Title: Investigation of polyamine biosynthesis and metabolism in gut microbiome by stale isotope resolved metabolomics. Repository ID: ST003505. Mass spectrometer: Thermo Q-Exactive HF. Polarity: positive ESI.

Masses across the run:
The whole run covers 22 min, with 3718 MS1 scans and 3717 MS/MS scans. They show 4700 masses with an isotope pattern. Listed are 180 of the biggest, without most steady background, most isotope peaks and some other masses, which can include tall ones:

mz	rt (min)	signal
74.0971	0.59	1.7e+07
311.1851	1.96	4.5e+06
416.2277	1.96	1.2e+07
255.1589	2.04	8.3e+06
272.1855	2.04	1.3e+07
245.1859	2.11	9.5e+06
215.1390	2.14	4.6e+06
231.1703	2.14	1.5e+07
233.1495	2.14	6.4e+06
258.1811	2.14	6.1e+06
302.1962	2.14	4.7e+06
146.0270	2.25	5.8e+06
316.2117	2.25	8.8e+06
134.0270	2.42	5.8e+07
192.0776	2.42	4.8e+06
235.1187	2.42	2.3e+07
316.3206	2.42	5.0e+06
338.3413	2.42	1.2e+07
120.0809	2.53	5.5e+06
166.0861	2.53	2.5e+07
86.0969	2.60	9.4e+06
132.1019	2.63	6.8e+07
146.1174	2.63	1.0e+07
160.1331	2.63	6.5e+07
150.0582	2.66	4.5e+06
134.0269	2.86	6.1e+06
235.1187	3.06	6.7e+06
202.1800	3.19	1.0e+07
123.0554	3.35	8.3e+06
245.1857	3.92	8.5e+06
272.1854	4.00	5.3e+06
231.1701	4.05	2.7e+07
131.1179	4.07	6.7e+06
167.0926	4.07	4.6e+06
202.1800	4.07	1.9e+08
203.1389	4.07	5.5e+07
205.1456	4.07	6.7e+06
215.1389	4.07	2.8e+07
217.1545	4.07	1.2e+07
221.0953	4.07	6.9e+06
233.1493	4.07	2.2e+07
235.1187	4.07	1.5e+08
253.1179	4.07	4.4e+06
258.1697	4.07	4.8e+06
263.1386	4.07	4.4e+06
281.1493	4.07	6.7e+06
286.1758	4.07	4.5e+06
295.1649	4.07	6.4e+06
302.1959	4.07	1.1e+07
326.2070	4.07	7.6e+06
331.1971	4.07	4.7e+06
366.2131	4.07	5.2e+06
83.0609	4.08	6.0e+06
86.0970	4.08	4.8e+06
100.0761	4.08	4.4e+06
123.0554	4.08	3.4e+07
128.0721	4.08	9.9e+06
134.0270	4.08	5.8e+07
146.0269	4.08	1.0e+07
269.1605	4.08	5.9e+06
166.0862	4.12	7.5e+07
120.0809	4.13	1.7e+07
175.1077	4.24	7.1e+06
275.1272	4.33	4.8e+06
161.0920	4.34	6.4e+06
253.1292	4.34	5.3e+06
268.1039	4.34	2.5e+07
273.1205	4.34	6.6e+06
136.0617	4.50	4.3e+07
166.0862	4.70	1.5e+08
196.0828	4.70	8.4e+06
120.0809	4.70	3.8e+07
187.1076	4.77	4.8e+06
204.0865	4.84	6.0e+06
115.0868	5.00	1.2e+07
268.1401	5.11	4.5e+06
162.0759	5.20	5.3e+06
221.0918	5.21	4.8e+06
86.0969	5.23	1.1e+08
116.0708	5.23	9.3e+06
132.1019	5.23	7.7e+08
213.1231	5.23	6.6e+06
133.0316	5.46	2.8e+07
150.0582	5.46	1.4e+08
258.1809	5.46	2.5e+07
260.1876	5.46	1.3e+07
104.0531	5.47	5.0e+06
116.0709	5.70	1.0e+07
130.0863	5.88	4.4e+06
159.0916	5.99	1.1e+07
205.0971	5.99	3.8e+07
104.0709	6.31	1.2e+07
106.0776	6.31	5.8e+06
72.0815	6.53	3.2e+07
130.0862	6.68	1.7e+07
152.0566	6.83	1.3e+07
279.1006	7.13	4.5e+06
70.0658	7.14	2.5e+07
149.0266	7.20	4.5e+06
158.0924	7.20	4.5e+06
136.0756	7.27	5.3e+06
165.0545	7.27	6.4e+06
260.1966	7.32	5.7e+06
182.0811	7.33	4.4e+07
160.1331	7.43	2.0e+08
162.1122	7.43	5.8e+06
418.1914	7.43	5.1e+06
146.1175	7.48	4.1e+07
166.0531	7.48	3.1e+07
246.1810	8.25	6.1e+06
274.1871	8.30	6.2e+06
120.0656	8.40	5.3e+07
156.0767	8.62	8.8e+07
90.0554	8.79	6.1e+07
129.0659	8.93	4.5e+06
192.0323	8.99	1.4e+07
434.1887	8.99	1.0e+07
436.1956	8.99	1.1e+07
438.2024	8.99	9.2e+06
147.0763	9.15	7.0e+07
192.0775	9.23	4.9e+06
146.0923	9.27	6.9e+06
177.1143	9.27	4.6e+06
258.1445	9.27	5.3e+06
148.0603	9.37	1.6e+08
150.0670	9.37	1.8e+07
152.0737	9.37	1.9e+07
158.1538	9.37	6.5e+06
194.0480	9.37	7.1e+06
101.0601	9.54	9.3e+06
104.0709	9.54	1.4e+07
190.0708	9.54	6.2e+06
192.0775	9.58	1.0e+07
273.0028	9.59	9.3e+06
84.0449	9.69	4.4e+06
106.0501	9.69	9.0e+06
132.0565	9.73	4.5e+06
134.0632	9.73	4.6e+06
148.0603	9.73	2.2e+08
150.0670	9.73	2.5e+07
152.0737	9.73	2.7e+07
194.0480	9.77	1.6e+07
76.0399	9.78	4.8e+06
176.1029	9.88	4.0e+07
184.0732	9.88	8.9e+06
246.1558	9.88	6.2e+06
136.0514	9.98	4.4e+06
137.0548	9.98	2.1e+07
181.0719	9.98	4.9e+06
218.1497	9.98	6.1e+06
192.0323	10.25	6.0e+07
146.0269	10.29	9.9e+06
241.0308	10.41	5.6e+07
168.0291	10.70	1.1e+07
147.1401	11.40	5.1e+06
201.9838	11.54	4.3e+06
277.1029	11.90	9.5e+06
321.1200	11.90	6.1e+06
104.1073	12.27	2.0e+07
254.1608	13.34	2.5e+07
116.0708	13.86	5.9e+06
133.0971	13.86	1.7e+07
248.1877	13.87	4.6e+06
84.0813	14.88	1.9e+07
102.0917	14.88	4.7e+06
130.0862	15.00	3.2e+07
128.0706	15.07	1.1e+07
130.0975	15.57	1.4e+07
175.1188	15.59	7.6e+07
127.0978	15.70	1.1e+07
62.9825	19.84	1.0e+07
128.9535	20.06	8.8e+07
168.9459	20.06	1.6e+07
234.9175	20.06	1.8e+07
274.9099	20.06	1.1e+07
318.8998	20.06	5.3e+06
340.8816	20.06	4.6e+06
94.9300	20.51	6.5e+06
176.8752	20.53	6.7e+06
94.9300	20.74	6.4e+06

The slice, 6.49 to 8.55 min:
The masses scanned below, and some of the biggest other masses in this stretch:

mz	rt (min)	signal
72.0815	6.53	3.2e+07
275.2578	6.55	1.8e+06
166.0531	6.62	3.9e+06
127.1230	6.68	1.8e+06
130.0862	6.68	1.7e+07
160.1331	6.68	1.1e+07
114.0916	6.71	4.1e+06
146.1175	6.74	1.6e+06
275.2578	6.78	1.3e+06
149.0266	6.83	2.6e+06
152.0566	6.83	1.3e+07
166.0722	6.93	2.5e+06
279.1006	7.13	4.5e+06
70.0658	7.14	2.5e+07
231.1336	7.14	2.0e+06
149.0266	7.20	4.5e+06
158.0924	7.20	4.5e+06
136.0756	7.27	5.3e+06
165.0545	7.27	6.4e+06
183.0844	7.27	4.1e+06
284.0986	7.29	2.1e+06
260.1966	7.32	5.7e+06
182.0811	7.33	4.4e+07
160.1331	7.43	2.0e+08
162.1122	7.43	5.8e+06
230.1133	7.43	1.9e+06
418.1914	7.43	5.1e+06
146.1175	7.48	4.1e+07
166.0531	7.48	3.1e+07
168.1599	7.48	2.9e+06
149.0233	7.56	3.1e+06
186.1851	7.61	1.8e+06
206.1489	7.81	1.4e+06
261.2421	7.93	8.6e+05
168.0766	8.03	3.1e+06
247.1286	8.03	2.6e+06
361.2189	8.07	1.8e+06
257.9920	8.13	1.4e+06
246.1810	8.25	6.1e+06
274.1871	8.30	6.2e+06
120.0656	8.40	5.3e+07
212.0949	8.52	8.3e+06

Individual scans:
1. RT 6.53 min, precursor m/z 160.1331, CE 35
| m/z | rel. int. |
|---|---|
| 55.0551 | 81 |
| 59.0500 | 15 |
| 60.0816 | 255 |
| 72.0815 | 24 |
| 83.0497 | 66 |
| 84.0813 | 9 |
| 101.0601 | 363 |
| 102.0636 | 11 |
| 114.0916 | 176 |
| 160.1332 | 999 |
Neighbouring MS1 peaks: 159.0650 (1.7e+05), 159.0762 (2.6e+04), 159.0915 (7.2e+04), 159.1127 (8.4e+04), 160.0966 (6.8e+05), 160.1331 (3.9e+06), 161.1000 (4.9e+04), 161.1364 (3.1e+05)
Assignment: Composition C8H18NO2+; not identified further.
Assigned peaks:
  160.1332 precursor
  114.0916 C6H12NO+ (loss of C2H6O)
  101.0601 C5H9O2+ (loss of C3H9N)
  83.0497 C5H7O+
  72.0815 C4H10N+ (loss of C4H8O2)
  60.0816 C3H10N+ (loss of C5H8O2)
  59.0500 C3H7O+ (loss of C5H11NO)
  55.0551 C4H7+ (loss of C4H11NO2)

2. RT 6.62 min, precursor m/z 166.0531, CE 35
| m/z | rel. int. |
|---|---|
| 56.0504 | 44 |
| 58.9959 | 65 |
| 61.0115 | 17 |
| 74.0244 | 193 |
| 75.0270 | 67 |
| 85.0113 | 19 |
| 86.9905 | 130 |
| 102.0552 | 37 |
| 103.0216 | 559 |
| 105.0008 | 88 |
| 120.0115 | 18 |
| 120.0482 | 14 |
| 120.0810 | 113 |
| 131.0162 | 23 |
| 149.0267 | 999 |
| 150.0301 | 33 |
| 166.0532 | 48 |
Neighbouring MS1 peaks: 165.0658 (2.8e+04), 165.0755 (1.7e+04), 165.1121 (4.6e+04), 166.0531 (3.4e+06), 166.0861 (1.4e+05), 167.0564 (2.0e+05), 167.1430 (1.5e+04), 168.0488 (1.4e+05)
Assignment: Ion C5H12NO3S+, likely [M+H]+ of C5H11NO3S; structure open.
Assigned peaks:
  166.0532 precursor
  149.0267 C5H9O3S+ (loss of NH3)
  105.0008 C3H5O2S+ (loss of C2H7NO)
  103.0216 C4H7OS+ (loss of CH5NO2)
  86.9905 C3H3OS+
  74.0244 C2H4NO2+ (loss of C3H8OS)
  58.9959 C2H3S+ (loss of C3H9NO3)
  56.0504 C3H6N+ (loss of C2H6O3S)
Structure candidates for C5H11NO3S [M+H]+, most likely first:
  45% Hydroxyethylcysteine, NC(CSCCO)C(=O)O
  55% none of these

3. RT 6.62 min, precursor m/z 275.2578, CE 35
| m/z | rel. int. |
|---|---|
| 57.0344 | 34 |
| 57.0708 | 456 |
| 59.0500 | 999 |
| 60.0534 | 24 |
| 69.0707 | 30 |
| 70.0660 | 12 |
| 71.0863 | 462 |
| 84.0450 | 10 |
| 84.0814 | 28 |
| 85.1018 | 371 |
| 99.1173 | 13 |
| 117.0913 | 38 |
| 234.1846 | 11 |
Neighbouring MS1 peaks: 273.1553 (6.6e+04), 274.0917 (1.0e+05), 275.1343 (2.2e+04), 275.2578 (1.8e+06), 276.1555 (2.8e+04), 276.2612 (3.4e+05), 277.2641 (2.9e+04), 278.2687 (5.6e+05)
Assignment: Ion C16H35O3+, likely [M+H]+ of C16H34O3; structure open.
Assigned peaks:
  85.1018 C6H13+ (loss of C10H22O3)
  71.0863 C5H11+
  59.0500 C3H7O+
  57.0708 C4H9+
Structure candidates for C16H34O3 [M+H]+, most likely first:
  11% 1-(1-decoxypropan-2-yloxy)propan-2-ol, CCCCCCCCCCOCC(C)OCC(C)O
  8% CC(C)CCCC(C)CCOCC(C)OCC(C)O (in silico)
  81% none of these

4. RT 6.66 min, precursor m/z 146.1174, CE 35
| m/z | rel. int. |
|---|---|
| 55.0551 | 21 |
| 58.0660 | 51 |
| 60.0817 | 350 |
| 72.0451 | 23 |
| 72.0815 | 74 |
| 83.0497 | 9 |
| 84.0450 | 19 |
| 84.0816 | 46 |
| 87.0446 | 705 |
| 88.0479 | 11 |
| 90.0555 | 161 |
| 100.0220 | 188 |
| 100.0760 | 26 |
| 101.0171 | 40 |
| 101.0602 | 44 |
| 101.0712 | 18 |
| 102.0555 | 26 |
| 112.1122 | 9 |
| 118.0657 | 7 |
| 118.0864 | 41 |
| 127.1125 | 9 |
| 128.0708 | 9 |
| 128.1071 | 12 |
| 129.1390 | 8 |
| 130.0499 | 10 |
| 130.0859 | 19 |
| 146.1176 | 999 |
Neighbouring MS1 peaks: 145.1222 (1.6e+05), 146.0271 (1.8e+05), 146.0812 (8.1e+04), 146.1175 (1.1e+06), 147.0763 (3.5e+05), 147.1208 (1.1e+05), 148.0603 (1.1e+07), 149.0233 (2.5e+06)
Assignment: Composition C7H16NO2+; not identified further.
Assigned peaks:
  146.1176 precursor
  118.0864 C5H12NO2+ (loss of C2H4)
  101.0602 C5H9O2+ (loss of C2H7N)
  90.0555 C3H8NO2+ (loss of C4H8)
  87.0446 C4H7O2+ (loss of C3H9N)
  84.0816 C5H10N+ (loss of C2H6O2)
  72.0815 C4H10N+ (loss of C3H6O2)
  60.0817 C3H10N+ (loss of C4H6O2)
  58.0660 C3H8N+ (loss of C4H8O2)

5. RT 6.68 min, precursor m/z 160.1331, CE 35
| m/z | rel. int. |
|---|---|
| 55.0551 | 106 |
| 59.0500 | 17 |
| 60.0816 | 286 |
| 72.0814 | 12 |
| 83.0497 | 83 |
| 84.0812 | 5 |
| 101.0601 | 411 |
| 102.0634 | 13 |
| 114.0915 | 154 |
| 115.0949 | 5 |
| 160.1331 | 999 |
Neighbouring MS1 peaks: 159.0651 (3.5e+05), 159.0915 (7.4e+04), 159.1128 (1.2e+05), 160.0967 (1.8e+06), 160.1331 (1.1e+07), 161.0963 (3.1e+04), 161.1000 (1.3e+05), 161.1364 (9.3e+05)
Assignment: Composition C8H18NO2+; not identified further.
Assigned peaks:
  160.1331 precursor
  114.0915 C6H12NO+ (loss of C2H6O)
  101.0601 C5H9O2+ (loss of C3H9N)
  83.0497 C5H7O+
  60.0816 C3H10N+ (loss of C5H8O2)
  59.0500 C3H7O+ (loss of C5H11NO)
  55.0551 C4H7+ (loss of C4H11NO2)

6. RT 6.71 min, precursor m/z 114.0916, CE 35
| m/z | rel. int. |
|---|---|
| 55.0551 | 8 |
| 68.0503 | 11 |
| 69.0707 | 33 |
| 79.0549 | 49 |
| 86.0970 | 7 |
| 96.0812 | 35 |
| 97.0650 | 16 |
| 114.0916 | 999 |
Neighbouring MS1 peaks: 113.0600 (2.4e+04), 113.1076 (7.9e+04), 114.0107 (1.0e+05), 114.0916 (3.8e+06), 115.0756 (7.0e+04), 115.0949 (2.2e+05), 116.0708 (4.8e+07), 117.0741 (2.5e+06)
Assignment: [M+H]+, C6H11NO, O=C1CCCCCN1, Caprolactam [level 2] Alternative with the same formula: Cyclohexanone oxime (ON=C1CCCCC1).
Assigned peaks:
  114.0916 precursor
  97.0650 C6H9O+ (loss of NH3)
  96.0812 C6H10N+ (loss of H2O)
  86.0970 C5H12N+ (loss of CO)
  79.0549 C6H7+ (loss of H2O + NH3)
  69.0707 C5H9+ (loss of CH3NO)
  68.0503 C4H6N+ (loss of C2H6O)

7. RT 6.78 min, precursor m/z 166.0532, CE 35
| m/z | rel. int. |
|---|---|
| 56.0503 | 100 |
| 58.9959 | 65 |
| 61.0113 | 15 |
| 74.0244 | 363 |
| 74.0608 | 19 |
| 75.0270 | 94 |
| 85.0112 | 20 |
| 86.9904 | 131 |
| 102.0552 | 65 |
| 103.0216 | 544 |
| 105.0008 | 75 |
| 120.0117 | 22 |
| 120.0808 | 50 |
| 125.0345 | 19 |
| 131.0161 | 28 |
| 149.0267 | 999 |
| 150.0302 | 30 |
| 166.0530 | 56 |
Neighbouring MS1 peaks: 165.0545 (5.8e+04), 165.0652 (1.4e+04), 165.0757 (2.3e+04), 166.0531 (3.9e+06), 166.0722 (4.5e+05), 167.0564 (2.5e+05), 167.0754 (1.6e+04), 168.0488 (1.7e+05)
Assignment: Ion C5H12NO3S+, likely [M+H]+ of C5H11NO3S; structure open.
Assigned peaks:
  166.0530 precursor
  149.0267 C5H9O3S+ (loss of NH3)
  105.0008 C3H5O2S+ (loss of C2H7NO)
  103.0216 C4H7OS+ (loss of CH5NO2)
  102.0552 C4H8NO2+ (loss of CH4OS)
  86.9904 C3H3OS+
  74.0244 C2H4NO2+ (loss of C3H8OS)
  58.9959 C2H3S+ (loss of C3H9NO3)
  56.0503 C3H6N+ (loss of C2H6O3S)
Structure candidates for C5H11NO3S [M+H]+, most likely first:
  45% Hydroxyethylcysteine, NC(CSCCO)C(=O)O
  55% none of these

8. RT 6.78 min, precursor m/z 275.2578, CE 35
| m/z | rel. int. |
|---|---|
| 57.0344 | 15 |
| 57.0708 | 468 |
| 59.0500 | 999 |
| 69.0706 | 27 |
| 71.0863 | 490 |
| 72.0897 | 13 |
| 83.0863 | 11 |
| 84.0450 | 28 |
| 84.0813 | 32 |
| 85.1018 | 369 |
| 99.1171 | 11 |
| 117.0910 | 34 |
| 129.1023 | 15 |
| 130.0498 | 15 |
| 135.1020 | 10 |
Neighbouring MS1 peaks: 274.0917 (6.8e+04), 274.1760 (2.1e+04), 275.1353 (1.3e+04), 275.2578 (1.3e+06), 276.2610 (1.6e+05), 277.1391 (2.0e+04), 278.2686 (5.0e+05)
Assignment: Ion C16H35O3+, likely [M+H]+ of C16H34O3; structure open.
Assigned peaks:
  85.1018 C6H13+ (loss of C10H22O3)
  71.0863 C5H11+
  59.0500 C3H7O+
  57.0708 C4H9+
Structure candidates for C16H34O3 [M+H]+, most likely first:
  11% 1-(1-decoxypropan-2-yloxy)propan-2-ol, CCCCCCCCCCOCC(C)OCC(C)O
  8% CC(C)CCCC(C)CCOCC(C)OCC(C)O (in silico)
  81% none of these

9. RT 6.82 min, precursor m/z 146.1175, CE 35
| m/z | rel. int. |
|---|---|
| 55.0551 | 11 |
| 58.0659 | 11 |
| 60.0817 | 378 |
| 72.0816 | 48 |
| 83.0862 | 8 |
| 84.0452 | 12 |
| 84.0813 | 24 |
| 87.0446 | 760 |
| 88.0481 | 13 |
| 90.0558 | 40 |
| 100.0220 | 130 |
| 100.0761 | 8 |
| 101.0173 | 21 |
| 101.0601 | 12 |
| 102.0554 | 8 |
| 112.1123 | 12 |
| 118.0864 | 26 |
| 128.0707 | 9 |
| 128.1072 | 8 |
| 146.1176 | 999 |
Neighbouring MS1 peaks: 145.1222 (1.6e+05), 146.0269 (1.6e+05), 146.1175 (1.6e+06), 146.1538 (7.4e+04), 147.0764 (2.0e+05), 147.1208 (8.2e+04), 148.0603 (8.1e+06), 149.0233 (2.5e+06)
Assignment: Composition C7H16NO2+; not identified further.
Assigned peaks:
  146.1176 precursor
  90.0558 C3H8NO2+ (loss of C4H8)
  87.0446 C4H7O2+ (loss of C3H9N)
  72.0816 C4H10N+ (loss of C3H6O2)
  60.0817 C3H10N+ (loss of C4H6O2)

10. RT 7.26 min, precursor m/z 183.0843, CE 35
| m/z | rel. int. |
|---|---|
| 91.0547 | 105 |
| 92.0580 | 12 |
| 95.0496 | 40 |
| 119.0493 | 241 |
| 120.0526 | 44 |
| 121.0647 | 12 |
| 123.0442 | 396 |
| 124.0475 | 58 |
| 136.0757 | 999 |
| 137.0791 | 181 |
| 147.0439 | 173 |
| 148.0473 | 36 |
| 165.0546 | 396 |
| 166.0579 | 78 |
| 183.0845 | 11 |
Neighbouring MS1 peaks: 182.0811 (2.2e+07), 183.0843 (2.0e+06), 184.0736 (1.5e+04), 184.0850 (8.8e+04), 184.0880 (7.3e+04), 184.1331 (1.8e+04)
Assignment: Likely Tyrosine, NC(Cc1ccc(O)cc1)C(=O)O (C9H11NO3, [M+H]+). The selected precursor is its M+1 isotope peak.

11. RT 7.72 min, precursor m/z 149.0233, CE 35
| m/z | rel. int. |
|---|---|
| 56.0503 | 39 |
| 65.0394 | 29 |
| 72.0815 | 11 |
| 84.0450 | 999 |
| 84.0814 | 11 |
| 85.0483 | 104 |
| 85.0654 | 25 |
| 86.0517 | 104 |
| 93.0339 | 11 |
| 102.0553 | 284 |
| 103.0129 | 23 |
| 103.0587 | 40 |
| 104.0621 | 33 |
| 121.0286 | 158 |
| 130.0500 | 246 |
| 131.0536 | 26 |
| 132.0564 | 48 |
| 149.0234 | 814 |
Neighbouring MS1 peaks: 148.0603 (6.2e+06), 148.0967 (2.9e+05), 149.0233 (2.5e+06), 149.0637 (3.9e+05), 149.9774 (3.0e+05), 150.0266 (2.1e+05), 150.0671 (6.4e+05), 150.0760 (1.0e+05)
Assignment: Ion formula probably C8H5O3+. May be an in-source fragment. Much of the strong signal is not assigned to this ion.

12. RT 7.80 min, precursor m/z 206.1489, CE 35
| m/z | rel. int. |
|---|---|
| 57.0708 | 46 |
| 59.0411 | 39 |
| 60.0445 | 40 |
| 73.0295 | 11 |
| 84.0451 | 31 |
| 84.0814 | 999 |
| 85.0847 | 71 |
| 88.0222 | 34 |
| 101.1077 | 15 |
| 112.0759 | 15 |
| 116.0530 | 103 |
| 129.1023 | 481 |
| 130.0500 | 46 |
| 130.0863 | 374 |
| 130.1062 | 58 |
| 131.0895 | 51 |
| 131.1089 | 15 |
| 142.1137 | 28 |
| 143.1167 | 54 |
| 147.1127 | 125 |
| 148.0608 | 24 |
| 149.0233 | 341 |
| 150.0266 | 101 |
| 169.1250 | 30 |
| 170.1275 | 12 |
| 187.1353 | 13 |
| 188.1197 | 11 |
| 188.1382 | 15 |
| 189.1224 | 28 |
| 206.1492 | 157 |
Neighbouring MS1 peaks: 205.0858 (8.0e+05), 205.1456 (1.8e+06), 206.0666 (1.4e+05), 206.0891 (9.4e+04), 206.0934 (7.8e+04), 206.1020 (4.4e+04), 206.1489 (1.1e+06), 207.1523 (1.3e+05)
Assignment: Small ions: 130.0863 C6H12NO2+, 129.1023 C6H13N2O+, 84.0814 C5H10N+.

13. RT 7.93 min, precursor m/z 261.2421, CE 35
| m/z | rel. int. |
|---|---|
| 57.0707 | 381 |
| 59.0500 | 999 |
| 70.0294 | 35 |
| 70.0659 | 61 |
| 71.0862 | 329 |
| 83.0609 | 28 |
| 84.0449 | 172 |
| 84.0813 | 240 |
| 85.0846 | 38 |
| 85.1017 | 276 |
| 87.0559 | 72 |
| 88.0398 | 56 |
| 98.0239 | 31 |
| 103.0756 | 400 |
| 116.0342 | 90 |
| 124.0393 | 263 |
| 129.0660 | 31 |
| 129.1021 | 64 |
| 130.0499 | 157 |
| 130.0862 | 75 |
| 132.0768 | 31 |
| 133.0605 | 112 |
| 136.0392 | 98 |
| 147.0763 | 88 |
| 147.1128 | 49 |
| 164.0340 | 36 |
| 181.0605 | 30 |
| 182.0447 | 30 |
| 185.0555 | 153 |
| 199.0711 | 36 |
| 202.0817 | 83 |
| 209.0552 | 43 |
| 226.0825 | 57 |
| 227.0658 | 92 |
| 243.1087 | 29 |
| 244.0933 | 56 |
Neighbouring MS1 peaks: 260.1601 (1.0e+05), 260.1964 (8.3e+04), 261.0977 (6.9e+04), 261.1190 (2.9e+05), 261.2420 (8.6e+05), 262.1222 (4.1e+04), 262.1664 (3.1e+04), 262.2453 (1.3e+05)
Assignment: Small ions: 103.0756 C5H11O2+, 85.1017 C6H13+, 71.0862 C5H11+.

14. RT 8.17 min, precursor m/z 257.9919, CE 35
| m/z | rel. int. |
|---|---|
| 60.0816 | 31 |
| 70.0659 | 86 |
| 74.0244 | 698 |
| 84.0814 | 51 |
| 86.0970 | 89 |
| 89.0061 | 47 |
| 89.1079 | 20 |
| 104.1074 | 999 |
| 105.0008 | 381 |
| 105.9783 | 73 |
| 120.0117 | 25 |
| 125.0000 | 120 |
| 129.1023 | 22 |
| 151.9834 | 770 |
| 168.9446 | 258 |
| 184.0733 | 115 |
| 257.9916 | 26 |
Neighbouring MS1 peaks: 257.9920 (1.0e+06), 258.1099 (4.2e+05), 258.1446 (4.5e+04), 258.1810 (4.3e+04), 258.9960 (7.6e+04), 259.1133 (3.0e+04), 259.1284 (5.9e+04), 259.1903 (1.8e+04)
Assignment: No annotation.

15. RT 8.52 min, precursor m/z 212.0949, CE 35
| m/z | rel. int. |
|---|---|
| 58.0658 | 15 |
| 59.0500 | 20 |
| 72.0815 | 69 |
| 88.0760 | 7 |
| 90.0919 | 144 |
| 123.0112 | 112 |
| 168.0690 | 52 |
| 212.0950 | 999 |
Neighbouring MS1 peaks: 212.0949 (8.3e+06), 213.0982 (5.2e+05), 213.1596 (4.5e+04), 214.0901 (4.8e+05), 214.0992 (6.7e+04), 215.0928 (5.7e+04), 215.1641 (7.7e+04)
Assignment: Composition C7H18NO4S+; not identified further.
Assigned peaks:
  212.0950 precursor
  168.0690 C5H14NO3S+ (loss of C2H4O)
  123.0112 C3H7O3S+ (loss of C4H11NO)
  90.0919 C4H12NO+ (loss of C3H6O3S)
  88.0760 C4H10NO+ (loss of C3H8O3S)
  72.0815 C4H10N+ (loss of C3H8O4S)
  59.0500 C3H7O+ (loss of C4H11NO3S)
  58.0658 C3H8N+ (loss of C4H10O4S)

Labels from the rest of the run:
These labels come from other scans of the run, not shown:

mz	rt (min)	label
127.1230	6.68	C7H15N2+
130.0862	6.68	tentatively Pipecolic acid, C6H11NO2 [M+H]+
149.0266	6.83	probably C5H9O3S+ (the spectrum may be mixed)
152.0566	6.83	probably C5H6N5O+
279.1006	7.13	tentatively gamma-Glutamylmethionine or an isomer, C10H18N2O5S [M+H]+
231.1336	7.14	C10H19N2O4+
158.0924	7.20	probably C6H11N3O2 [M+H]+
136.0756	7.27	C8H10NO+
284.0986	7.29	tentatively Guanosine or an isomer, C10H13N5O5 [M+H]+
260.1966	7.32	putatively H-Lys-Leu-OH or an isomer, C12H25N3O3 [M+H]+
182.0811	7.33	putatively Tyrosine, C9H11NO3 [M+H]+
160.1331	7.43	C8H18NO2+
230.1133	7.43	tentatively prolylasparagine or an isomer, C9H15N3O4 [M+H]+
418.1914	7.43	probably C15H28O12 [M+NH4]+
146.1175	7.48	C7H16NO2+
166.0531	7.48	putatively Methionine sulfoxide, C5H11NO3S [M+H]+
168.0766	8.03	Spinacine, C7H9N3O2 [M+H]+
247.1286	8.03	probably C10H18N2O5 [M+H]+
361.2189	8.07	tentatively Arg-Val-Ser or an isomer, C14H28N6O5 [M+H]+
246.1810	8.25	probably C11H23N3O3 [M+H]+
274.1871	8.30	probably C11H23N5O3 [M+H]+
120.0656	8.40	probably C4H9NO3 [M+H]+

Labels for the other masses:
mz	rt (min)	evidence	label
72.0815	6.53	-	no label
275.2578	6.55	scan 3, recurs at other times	probably C16H34O3 [M+H]+ (perhaps background, or a peak's tail)
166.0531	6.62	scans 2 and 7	probably C5H11NO3S [M+H]+
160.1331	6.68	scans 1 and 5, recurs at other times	C8H18NO2+ (perhaps background, or a peak's tail)
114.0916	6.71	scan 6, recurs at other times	putatively Caprolactam or an isomer, C6H11NO [M+H]+, usually a lab contaminant (perhaps background, or a peak's tail)
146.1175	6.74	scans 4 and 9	C7H16NO2+
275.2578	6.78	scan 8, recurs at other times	probably C16H34O3 [M+H]+ (perhaps background, or a peak's tail)
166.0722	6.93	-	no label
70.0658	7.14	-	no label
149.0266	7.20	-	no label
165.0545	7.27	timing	probably [M+H-NH3]+ of the molecule that gives 182.0811 (putatively Tyrosine)
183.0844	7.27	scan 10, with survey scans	probably an isotope peak of 182.0811
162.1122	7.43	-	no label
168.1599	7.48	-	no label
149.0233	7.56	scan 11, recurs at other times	tentatively C8H5O3+ (the spectrum may be mixed) (perhaps background, or a peak's tail)
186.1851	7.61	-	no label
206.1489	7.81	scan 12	no label
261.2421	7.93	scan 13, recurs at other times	no label (perhaps background, or a peak's tail)
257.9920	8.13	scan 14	no label
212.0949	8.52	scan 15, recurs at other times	C7H18NO4S+ (perhaps background, or a peak's tail)

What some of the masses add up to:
- At 7.33 min, 2 masses probably come from one molecule, putatively Tyrosine (C9H11NO3): 182.0811 [M+H]+ and 165.0545 [M+H-NH3]+.